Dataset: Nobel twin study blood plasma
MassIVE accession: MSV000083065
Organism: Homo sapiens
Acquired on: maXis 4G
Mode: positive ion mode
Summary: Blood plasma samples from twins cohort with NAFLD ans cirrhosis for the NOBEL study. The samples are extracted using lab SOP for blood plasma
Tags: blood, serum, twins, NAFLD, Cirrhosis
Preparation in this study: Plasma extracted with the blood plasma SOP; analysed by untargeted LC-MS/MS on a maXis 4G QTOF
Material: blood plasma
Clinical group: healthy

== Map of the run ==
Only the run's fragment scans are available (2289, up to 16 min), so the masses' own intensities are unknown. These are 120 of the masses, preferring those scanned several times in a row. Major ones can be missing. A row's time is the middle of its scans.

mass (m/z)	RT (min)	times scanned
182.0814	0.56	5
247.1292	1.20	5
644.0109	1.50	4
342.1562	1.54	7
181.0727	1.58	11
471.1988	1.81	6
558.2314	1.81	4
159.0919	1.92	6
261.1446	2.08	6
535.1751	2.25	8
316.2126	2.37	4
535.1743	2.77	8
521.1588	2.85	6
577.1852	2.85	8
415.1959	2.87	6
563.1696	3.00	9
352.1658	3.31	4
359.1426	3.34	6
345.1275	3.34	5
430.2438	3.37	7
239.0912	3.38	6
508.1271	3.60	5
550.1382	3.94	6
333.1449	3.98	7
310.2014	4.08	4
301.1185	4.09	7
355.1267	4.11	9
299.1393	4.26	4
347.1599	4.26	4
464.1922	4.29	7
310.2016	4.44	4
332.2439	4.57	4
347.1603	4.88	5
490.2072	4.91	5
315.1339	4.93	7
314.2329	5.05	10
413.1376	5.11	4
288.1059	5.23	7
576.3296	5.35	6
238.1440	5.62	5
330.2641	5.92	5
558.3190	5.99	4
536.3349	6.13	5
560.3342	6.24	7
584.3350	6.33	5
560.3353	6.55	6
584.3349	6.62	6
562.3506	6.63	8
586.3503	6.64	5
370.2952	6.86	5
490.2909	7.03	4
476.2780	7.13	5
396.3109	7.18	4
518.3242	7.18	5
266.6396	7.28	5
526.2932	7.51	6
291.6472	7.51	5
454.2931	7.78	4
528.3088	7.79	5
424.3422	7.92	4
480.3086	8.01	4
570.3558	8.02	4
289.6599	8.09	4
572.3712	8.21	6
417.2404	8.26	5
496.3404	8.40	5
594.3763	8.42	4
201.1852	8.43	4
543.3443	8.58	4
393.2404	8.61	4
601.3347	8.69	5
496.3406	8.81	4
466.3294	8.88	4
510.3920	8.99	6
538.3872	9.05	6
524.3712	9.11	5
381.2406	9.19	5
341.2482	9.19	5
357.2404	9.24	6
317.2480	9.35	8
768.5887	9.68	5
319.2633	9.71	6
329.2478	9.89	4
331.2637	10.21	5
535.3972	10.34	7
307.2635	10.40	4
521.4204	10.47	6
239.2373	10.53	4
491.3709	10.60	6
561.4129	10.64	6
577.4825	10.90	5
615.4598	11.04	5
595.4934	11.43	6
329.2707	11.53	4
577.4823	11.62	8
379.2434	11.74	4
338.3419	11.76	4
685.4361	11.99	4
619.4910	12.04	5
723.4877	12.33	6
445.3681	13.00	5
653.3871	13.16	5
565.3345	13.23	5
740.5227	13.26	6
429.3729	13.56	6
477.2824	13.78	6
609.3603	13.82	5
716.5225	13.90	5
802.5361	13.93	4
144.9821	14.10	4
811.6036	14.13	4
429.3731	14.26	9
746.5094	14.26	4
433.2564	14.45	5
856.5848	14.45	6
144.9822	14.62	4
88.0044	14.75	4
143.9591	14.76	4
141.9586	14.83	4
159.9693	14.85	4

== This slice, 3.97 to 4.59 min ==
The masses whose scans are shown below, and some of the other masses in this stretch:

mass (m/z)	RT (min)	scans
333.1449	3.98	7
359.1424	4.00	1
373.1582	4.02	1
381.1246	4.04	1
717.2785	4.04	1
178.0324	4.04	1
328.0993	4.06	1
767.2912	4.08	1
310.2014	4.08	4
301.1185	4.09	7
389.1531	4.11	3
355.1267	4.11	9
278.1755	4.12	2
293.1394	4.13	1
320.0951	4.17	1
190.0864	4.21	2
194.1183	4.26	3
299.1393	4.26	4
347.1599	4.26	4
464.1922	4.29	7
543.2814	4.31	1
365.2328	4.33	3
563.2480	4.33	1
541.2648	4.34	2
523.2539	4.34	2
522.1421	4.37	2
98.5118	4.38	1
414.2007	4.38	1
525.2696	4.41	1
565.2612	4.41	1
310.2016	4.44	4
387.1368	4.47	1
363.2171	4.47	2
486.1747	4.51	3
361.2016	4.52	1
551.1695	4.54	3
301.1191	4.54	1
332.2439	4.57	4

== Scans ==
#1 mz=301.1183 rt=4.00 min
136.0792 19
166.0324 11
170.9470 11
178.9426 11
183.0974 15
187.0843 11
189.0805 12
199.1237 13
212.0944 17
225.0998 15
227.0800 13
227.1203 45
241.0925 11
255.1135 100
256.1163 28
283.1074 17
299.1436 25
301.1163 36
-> Ion C16H17N2O4+, likely [M+H]+ of C16H16N2O4; structure open.

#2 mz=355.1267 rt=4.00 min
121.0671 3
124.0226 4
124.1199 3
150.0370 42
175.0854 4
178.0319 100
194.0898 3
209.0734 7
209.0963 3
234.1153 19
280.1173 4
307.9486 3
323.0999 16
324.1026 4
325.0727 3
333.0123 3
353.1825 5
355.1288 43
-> Best ion formula, uncertain: C17H20N2NaO5+. A better scan would help confirm this.

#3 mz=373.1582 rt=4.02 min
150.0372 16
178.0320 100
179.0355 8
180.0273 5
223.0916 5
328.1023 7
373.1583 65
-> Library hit: Desacetyldiltiazem; C20H24N2O3S; [M+H]+; COc1ccc(C2Sc3ccccc3N(CCN(C)C)C(=O)C2O)cc1. Compound class: Benzothiazepines.
Peaks:
150.0372 C8H8NS+
178.0320 C9H8NOS+
373.1583 C20H25N2O3S+ (precursor)

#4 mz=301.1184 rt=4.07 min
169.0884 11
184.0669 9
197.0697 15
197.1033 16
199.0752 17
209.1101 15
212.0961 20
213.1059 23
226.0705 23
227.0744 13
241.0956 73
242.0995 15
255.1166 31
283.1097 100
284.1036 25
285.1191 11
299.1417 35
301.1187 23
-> Best ion formula, uncertain: C16H17N2O4+.

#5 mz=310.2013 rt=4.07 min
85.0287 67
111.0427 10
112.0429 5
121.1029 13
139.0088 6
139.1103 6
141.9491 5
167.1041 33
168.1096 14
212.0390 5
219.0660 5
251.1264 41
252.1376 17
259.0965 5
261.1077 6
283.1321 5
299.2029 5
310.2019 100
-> Ion formula C17H28NO4+; adduct and structure open.

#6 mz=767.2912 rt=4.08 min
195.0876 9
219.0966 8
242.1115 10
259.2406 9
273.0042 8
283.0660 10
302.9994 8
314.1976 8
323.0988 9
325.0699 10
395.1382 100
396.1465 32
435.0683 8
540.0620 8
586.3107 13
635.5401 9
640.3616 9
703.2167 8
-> Appears at about the same time as scan 3, and the two masses fit one molecule, C20H24N2O3S, as [M+H]+ there and [2M+Na]+ here. [2M+Na]+ of C20H24N2O3S, probably Desacetyldiltiazem, COc1ccc(C2Sc3ccccc3N(CCN(C)C)C(=O)C2O)cc1. (p = 0.89). Likely class: Benzothiazepines. This ion alone may not settle the call.
Peaks:
219.0966 C8H15N2O5+
242.1115 C8H17N3NaO4+

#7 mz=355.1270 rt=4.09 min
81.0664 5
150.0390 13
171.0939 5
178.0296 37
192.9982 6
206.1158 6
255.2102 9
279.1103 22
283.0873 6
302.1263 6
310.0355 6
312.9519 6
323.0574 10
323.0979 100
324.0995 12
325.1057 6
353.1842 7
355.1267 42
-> Best ion formula, uncertain: C17H20N2NaO5+. A better scan would help confirm this.

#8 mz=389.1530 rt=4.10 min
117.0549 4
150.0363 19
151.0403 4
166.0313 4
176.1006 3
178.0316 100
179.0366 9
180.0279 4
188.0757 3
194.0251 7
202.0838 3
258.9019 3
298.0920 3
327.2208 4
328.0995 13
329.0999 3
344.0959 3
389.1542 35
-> Ion C20H25N2O4S+, likely [M+H]+ of C20H24N2O4S; structure open. (p = 0.79).
Structure candidates for C20H24N2O4S [M+H]+, most likely first:
0.14 COc1ccc(C2Sc3ccccc3N(CC[N+](C)(C)[O-])C(=O)C2O)cc1
0.86 not listed
Peaks:
117.0549 C5H9O3+
150.0363 C8H8NS+
178.0316 C9H8NOS+
328.0995 C18H18NO3S+
389.1542 C20H25N2O4S+ (precursor)

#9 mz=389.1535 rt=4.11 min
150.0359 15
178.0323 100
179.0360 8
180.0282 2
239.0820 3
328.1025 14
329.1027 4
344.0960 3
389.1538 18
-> Tentatively COc1ccc(C2Sc3ccccc3N(CC[N+](C)(C)[O-])C(=O)C2O)cc1 (C20H24N2O4S, [M+H]+). (p = 0.51). Likely class: Benzothiazepines.
Structure candidates for C20H24N2O4S [M+H]+, most likely first:
0.51 COc1ccc(C2Sc3ccccc3N(CC[N+](C)(C)[O-])C(=O)C2O)cc1
0.49 not listed
Peaks:
178.0323 C9H8NOS+
389.1538 C20H25N2O4S+ (precursor)

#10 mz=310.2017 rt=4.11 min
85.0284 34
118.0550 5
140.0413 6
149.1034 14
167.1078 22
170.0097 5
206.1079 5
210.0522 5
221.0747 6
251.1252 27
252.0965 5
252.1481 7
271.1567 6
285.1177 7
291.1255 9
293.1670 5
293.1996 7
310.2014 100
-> Best ion formula, uncertain: C17H28NO4+.

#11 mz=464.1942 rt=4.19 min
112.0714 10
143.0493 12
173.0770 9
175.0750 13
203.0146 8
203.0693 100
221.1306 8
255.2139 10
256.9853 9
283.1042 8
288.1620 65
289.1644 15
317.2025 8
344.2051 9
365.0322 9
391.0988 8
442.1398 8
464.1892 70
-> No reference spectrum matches. No formula scored well. Mass differences fit C6H8O6 to 288.1620.

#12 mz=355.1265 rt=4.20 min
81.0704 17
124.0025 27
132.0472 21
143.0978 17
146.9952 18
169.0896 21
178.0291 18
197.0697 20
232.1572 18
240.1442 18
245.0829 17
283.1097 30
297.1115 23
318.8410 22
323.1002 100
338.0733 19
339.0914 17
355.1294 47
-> Best ion formula, uncertain: C17H20N2NaO5+. A better scan would help confirm this.

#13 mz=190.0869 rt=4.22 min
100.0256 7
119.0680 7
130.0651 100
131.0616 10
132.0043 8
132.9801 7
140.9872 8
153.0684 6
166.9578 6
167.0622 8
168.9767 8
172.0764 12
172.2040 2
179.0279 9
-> Ion C11H12NO2+, likely [M+H]+ of C11H11NO2; structure open. (p = 0.86). Likely class: Indoles and derivatives. A better scan would help confirm this.
Structure candidates for C11H11NO2 [M+H]+, most likely first:
0.30 Indole-3-propionic acid, O=C(O)CCc1c[nH]c2ccccc12
0.70 not listed
Peaks:
130.0651 C9H8N+
172.0764 C11H10NO+

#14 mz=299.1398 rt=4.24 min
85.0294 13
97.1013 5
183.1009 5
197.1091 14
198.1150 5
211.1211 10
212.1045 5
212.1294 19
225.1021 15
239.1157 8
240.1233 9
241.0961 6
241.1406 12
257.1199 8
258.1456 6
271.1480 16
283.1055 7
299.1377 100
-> Best ion formula, uncertain: C17H19N2O3+. A better scan would help confirm this.

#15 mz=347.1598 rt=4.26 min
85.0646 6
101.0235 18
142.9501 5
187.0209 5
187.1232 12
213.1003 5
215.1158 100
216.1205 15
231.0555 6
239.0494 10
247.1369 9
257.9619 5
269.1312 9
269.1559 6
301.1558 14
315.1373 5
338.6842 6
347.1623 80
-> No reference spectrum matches. Ranked ion formulas (unconfirmed): C18H23N2O5+, score 0.82. Top candidate: [M+H]+ of C18H22N2O5. Assuming C18H23N2O5+: assigned product ions: 301.1558 C17H21N2O3+, 187.1232 C12H15N2+, 101.0235 C4H5O3+, 85.0646 C5H9O+.

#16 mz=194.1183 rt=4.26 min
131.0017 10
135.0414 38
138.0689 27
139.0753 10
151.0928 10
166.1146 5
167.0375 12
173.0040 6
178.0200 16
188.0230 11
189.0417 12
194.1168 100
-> Best ion formula, uncertain: C11H16NO2+. A better scan would help confirm this.

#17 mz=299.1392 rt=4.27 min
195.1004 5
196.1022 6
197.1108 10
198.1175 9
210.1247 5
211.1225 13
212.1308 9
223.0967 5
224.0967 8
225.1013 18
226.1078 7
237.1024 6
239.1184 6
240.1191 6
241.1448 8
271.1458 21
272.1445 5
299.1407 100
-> Best ion formula, uncertain: C17H19N2O3+.

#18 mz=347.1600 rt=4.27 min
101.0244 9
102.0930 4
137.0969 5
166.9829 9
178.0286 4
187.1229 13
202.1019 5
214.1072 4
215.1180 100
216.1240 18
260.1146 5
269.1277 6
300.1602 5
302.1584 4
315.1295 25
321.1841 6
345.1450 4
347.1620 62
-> Ion C18H23N2O5+, likely [M+H]+ of C18H22N2O5; structure open. A better scan would help confirm this. (p = 0.75).
Peaks:
137.0969 C9H13O+
187.1229 C12H15N2+
215.1180 C13H15N2O+
269.1277 C16H17N2O2+
347.1620 C18H23N2O5+ (precursor)

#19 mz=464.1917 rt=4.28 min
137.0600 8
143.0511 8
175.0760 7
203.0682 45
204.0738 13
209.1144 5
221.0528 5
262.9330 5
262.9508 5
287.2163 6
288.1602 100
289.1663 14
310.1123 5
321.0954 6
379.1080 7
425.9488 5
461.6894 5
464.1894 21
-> Best ion formula, uncertain: C23H30NO9+. (p = 0.80).
Structure candidates for C23H29NO9 [M+H]+, most likely first:
0.11 CN1CCC23c4c5ccc(O)c4OC2C(OC2OC(C(=O)O)C(O)C(O)C2O)CCC3C1C5
0.89 not listed
Peaks:
137.0600 C8H9O2+
175.0760 C11H11O2+
288.1602 C17H22NO3+
310.1123 C11H20NO9+
464.1894 C23H30NO9+ (precursor)

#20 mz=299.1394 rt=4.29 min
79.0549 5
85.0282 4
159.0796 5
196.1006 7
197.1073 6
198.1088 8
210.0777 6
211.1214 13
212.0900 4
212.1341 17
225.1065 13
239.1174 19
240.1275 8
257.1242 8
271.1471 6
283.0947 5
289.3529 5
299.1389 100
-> Ion C17H19N2O3+, likely [M+H]+ of C17H18N2O3; structure open.

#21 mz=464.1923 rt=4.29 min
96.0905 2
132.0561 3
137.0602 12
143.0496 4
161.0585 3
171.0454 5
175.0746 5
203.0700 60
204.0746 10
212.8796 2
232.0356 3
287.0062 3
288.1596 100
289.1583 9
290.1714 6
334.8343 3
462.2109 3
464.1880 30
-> Ion C23H30NO9+, likely [M+H]+ of C23H29NO9; structure open. (p = 0.94). Likely class: Organooxygen compounds.
Structure candidates for C23H29NO9 [M+H]+, most likely first:
0.21 COc1cc(C=CC=CC(=O)N2CCCCC2)ccc1OC1OC(C(=O)O)C(O)C(O)C1O (in silico)
0.03 COc1ccc(C=CC=CC(=O)N2CCCCC2)cc1OC1OC(C(=O)O)C(O)C(O)C1O (in silico)
0.76 not listed
Peaks:
137.0602 C8H9O2+
143.0496 C10H7O+
175.0746 C11H11O2+
203.0700 C12H11O3+
288.1596 C17H22NO3+
289.1583 C21H21O+
464.1880 C23H30NO9+ (precursor)

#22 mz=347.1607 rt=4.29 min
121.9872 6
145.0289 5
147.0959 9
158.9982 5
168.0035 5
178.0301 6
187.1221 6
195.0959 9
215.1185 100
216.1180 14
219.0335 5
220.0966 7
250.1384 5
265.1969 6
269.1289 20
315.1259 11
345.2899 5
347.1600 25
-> Best ion formula, uncertain: C18H23N2O5+. (p = 0.55).
Peaks:
145.0289 C9H5O2+
187.1221 C12H15N2+
215.1185 C13H15N2O+
220.0966 C12H14NO3+
269.1289 C16H17N2O2+
347.1600 C18H23N2O5+ (precursor)

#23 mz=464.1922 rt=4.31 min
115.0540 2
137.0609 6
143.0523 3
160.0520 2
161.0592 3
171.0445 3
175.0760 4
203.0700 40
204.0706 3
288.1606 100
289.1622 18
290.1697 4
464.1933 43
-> Ion C23H30NO9+, likely [M+H]+ of C23H29NO9; structure open. (p = 0.96). Likely class: Organooxygen compounds.
Structure candidates for C23H29NO9 [M+H]+, most likely first:
0.21 COc1cc(C=CC=CC(=O)N2CCCCC2)ccc1OC1OC(C(=O)O)C(O)C(O)C1O (in silico)
0.03 COc1ccc(C=CC=CC(=O)N2CCCCC2)cc1OC1OC(C(=O)O)C(O)C(O)C1O (in silico)
0.76 not listed
Peaks:
203.0700 C12H11O3+
288.1606 C17H22NO3+
464.1933 C23H30NO9+ (precursor)

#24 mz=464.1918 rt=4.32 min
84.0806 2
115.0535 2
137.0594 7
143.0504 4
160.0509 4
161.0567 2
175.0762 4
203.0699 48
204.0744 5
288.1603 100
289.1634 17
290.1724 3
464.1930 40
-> Ion C23H30NO9+, likely [M+H]+ of C23H29NO9; structure open. (p = 0.97). Likely class: Organooxygen compounds.
Structure candidates for C23H29NO9 [M+H]+, most likely first:
0.21 COc1cc(C=CC=CC(=O)N2CCCCC2)ccc1OC1OC(C(=O)O)C(O)C(O)C1O (in silico)
0.03 COc1ccc(C=CC=CC(=O)N2CCCCC2)cc1OC1OC(C(=O)O)C(O)C(O)C1O (in silico)
0.76 not listed
Peaks:
137.0594 C8H9O2+
203.0699 C12H11O3+
288.1603 C17H22NO3+
464.1930 C23H30NO9+ (precursor)

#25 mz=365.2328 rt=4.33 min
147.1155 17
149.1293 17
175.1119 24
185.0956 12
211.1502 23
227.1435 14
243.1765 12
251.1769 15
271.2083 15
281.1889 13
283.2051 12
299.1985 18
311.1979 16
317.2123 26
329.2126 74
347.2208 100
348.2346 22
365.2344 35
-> Ion formula C21H33O5+; adduct and structure open.

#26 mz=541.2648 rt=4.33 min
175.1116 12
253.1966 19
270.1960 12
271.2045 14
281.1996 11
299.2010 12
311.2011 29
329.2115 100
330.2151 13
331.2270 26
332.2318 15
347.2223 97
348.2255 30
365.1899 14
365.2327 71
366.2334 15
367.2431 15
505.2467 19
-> Ion C27H41O11+, likely [M+H]+ of C27H40O11; structure open. (p = 0.91). Likely class: Steroids and steroid derivatives.
Structure candidates for C27H40O11 [M+H]+, most likely first:
0.34 CC12CCC(OC3OC(C(=O)O)C(O)C(O)C3O)CC1CCC1C2C(=O)CC2(C)C1CCC2(O)C(=O)CO
0.25 CC12CCC(O)CC1CCC1C2C(=O)CC2(C)C1CCC2(O)C(=O)COC1OC(C(=O)O)C(O)C(O)C1O
0.41 not listed
Peaks:
175.1116 C12H15O+
271.2045 C19H27O+
299.2010 C20H27O2+
311.2011 C21H27O2+
329.2115 C21H29O3+
331.2270 C21H31O3+
347.2223 C21H31O4+
365.2327 C21H33O5+

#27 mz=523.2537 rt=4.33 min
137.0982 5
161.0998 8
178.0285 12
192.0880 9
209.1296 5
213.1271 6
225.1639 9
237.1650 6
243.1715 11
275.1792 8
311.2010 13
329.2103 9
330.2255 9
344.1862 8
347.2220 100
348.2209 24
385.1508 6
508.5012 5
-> Ion formula C27H39O10+; adduct and structure open. (p = 0.93).
Peaks:
213.1271 C15H17O+
225.1639 C17H21+
275.1792 C21H23+
311.2010 C21H27O2+
329.2103 C21H29O3+
347.2220 C21H31O4+
385.1508 C18H25O9+

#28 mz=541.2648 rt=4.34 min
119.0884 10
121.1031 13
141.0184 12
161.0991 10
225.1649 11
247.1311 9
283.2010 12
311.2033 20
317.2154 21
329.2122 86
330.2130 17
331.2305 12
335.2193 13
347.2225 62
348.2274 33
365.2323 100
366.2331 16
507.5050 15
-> Ion C27H41O11+, likely [M+H]+ of C27H40O11; structure open. A better scan would help confirm this. (p = 0.76).
Structure candidates for C27H40O11 [M+H]+, most likely first:
0.31 CC12CCC(OC3OC(C(=O)O)C(O)C(O)C3O)CC1CCC1C2C(=O)CC2(C)C1CCC2(O)C(=O)CO
0.04 CC12CCC(O)CC1CCC1C2C(=O)CC2(C)C1CCC2(O)C(=O)COC1OC(C(=O)O)C(O)C(O)C1O
0.65 not listed
Peaks:
141.0184 C6H5O4+
329.2122 C21H29O3+
347.2225 C21H31O4+
365.2323 C21H33O5+

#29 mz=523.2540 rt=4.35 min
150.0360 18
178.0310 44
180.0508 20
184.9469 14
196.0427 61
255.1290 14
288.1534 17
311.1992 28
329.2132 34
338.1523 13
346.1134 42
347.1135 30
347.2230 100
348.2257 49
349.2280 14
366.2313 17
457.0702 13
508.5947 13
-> Ion formula C27H39O10+; adduct and structure open. A better scan would help confirm this. Some main peaks are unassigned, so the spectrum may be mixed.

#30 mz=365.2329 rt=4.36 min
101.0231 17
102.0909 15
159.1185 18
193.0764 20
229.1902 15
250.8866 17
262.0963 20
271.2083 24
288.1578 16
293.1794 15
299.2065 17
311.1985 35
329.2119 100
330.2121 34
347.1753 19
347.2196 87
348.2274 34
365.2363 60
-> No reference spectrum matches. No formula scored well. Mass differences fit 2 H2O to 329.2119. Fragments with one fitting formula: 101.0231 C4H5O3+.

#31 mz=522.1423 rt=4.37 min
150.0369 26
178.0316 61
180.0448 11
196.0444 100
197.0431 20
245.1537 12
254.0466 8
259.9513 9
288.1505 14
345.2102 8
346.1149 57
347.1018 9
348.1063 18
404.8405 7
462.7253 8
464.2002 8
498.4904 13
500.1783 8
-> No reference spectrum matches. No formula scored well.

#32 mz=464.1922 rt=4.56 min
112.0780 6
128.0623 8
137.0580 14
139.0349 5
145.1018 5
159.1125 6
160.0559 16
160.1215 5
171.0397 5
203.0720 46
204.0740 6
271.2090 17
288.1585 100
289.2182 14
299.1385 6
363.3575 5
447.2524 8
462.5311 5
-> Ion formula C23H30NO9+; adduct and structure open. (p = 0.93).
Peaks:
145.1018 C11H13+
203.0720 C15H9N+•
288.1585 C17H22NO3+

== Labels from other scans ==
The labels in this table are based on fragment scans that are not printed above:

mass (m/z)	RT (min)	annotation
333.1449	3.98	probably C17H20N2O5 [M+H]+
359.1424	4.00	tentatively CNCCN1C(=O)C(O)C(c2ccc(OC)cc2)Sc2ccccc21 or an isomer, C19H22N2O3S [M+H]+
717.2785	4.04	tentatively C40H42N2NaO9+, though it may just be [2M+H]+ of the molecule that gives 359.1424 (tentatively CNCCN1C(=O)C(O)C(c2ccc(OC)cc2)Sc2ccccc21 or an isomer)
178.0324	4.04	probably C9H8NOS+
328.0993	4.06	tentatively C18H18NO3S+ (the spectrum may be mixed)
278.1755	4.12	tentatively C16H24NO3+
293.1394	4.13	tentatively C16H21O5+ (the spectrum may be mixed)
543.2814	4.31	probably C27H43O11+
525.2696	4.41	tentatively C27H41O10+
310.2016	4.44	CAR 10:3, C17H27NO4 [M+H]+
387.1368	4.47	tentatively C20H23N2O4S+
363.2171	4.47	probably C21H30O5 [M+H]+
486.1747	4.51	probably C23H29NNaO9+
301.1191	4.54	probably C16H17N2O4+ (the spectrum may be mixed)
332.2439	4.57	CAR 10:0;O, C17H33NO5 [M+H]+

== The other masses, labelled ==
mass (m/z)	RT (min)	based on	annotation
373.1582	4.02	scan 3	putatively Desacetyldiltiazem, C20H24N2O3S [M+H]+
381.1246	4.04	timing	probably [M+Na]+ of the molecule that gives 359.1424 (tentatively CNCCN1C(=O)C(O)C(c2ccc(OC)cc2)Sc2ccccc21 or an isomer)
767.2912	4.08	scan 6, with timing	probably [2M+Na]+ of the molecule that gives 373.1582 (putatively Desacetyldiltiazem)
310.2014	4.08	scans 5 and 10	probably C17H28NO4+
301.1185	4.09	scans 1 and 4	probably C16H16N2O4 [M+H]+
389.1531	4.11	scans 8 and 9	tentatively COc1ccc(C2Sc3ccccc3N(CC[N+](C)(C)[O-])C(=O)C2O)cc1, C20H24N2O4S [M+H]+
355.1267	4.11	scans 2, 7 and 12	tentatively C17H20N2NaO5+
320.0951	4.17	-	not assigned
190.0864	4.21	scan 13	probably C11H11NO2 [M+H]+
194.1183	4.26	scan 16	tentatively C11H16NO2+
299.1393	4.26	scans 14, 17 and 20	probably C17H18N2O3 [M+H]+
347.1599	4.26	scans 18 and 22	probably C18H22N2O5 [M+H]+
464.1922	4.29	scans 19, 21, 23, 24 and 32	probably C23H29NO9 [M+H]+
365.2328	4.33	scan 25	probably C21H33O5+
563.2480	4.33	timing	probably [M+Na]+ of the molecule that gives 541.2648 (C27H40O11)
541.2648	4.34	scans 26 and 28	probably C27H40O11 [M+H]+
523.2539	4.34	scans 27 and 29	C27H39O10+
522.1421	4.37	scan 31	not assigned
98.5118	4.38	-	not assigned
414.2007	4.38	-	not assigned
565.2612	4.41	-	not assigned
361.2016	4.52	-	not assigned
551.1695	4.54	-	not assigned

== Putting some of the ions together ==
- At 4.00 min, 2 masses probably come from one molecule, tentatively CNCCN1C(=O)C(O)C(c2ccc(OC)cc2)Sc2ccccc21 or an isomer (C19H22N2O3S): 359.1424 [M+H]+ and 381.1246 [M+Na]+.
- At 4.02 min, 2 masses probably come from one molecule, putatively Desacetyldiltiazem (C20H24N2O3S): 373.1582 [M+H]+ and 767.2912 [2M+Na]+.
- At 4.34 min, 2 masses probably come from one molecule, C27H40O11: 541.2648 [M+H]+ and 563.2480 [M+Na]+.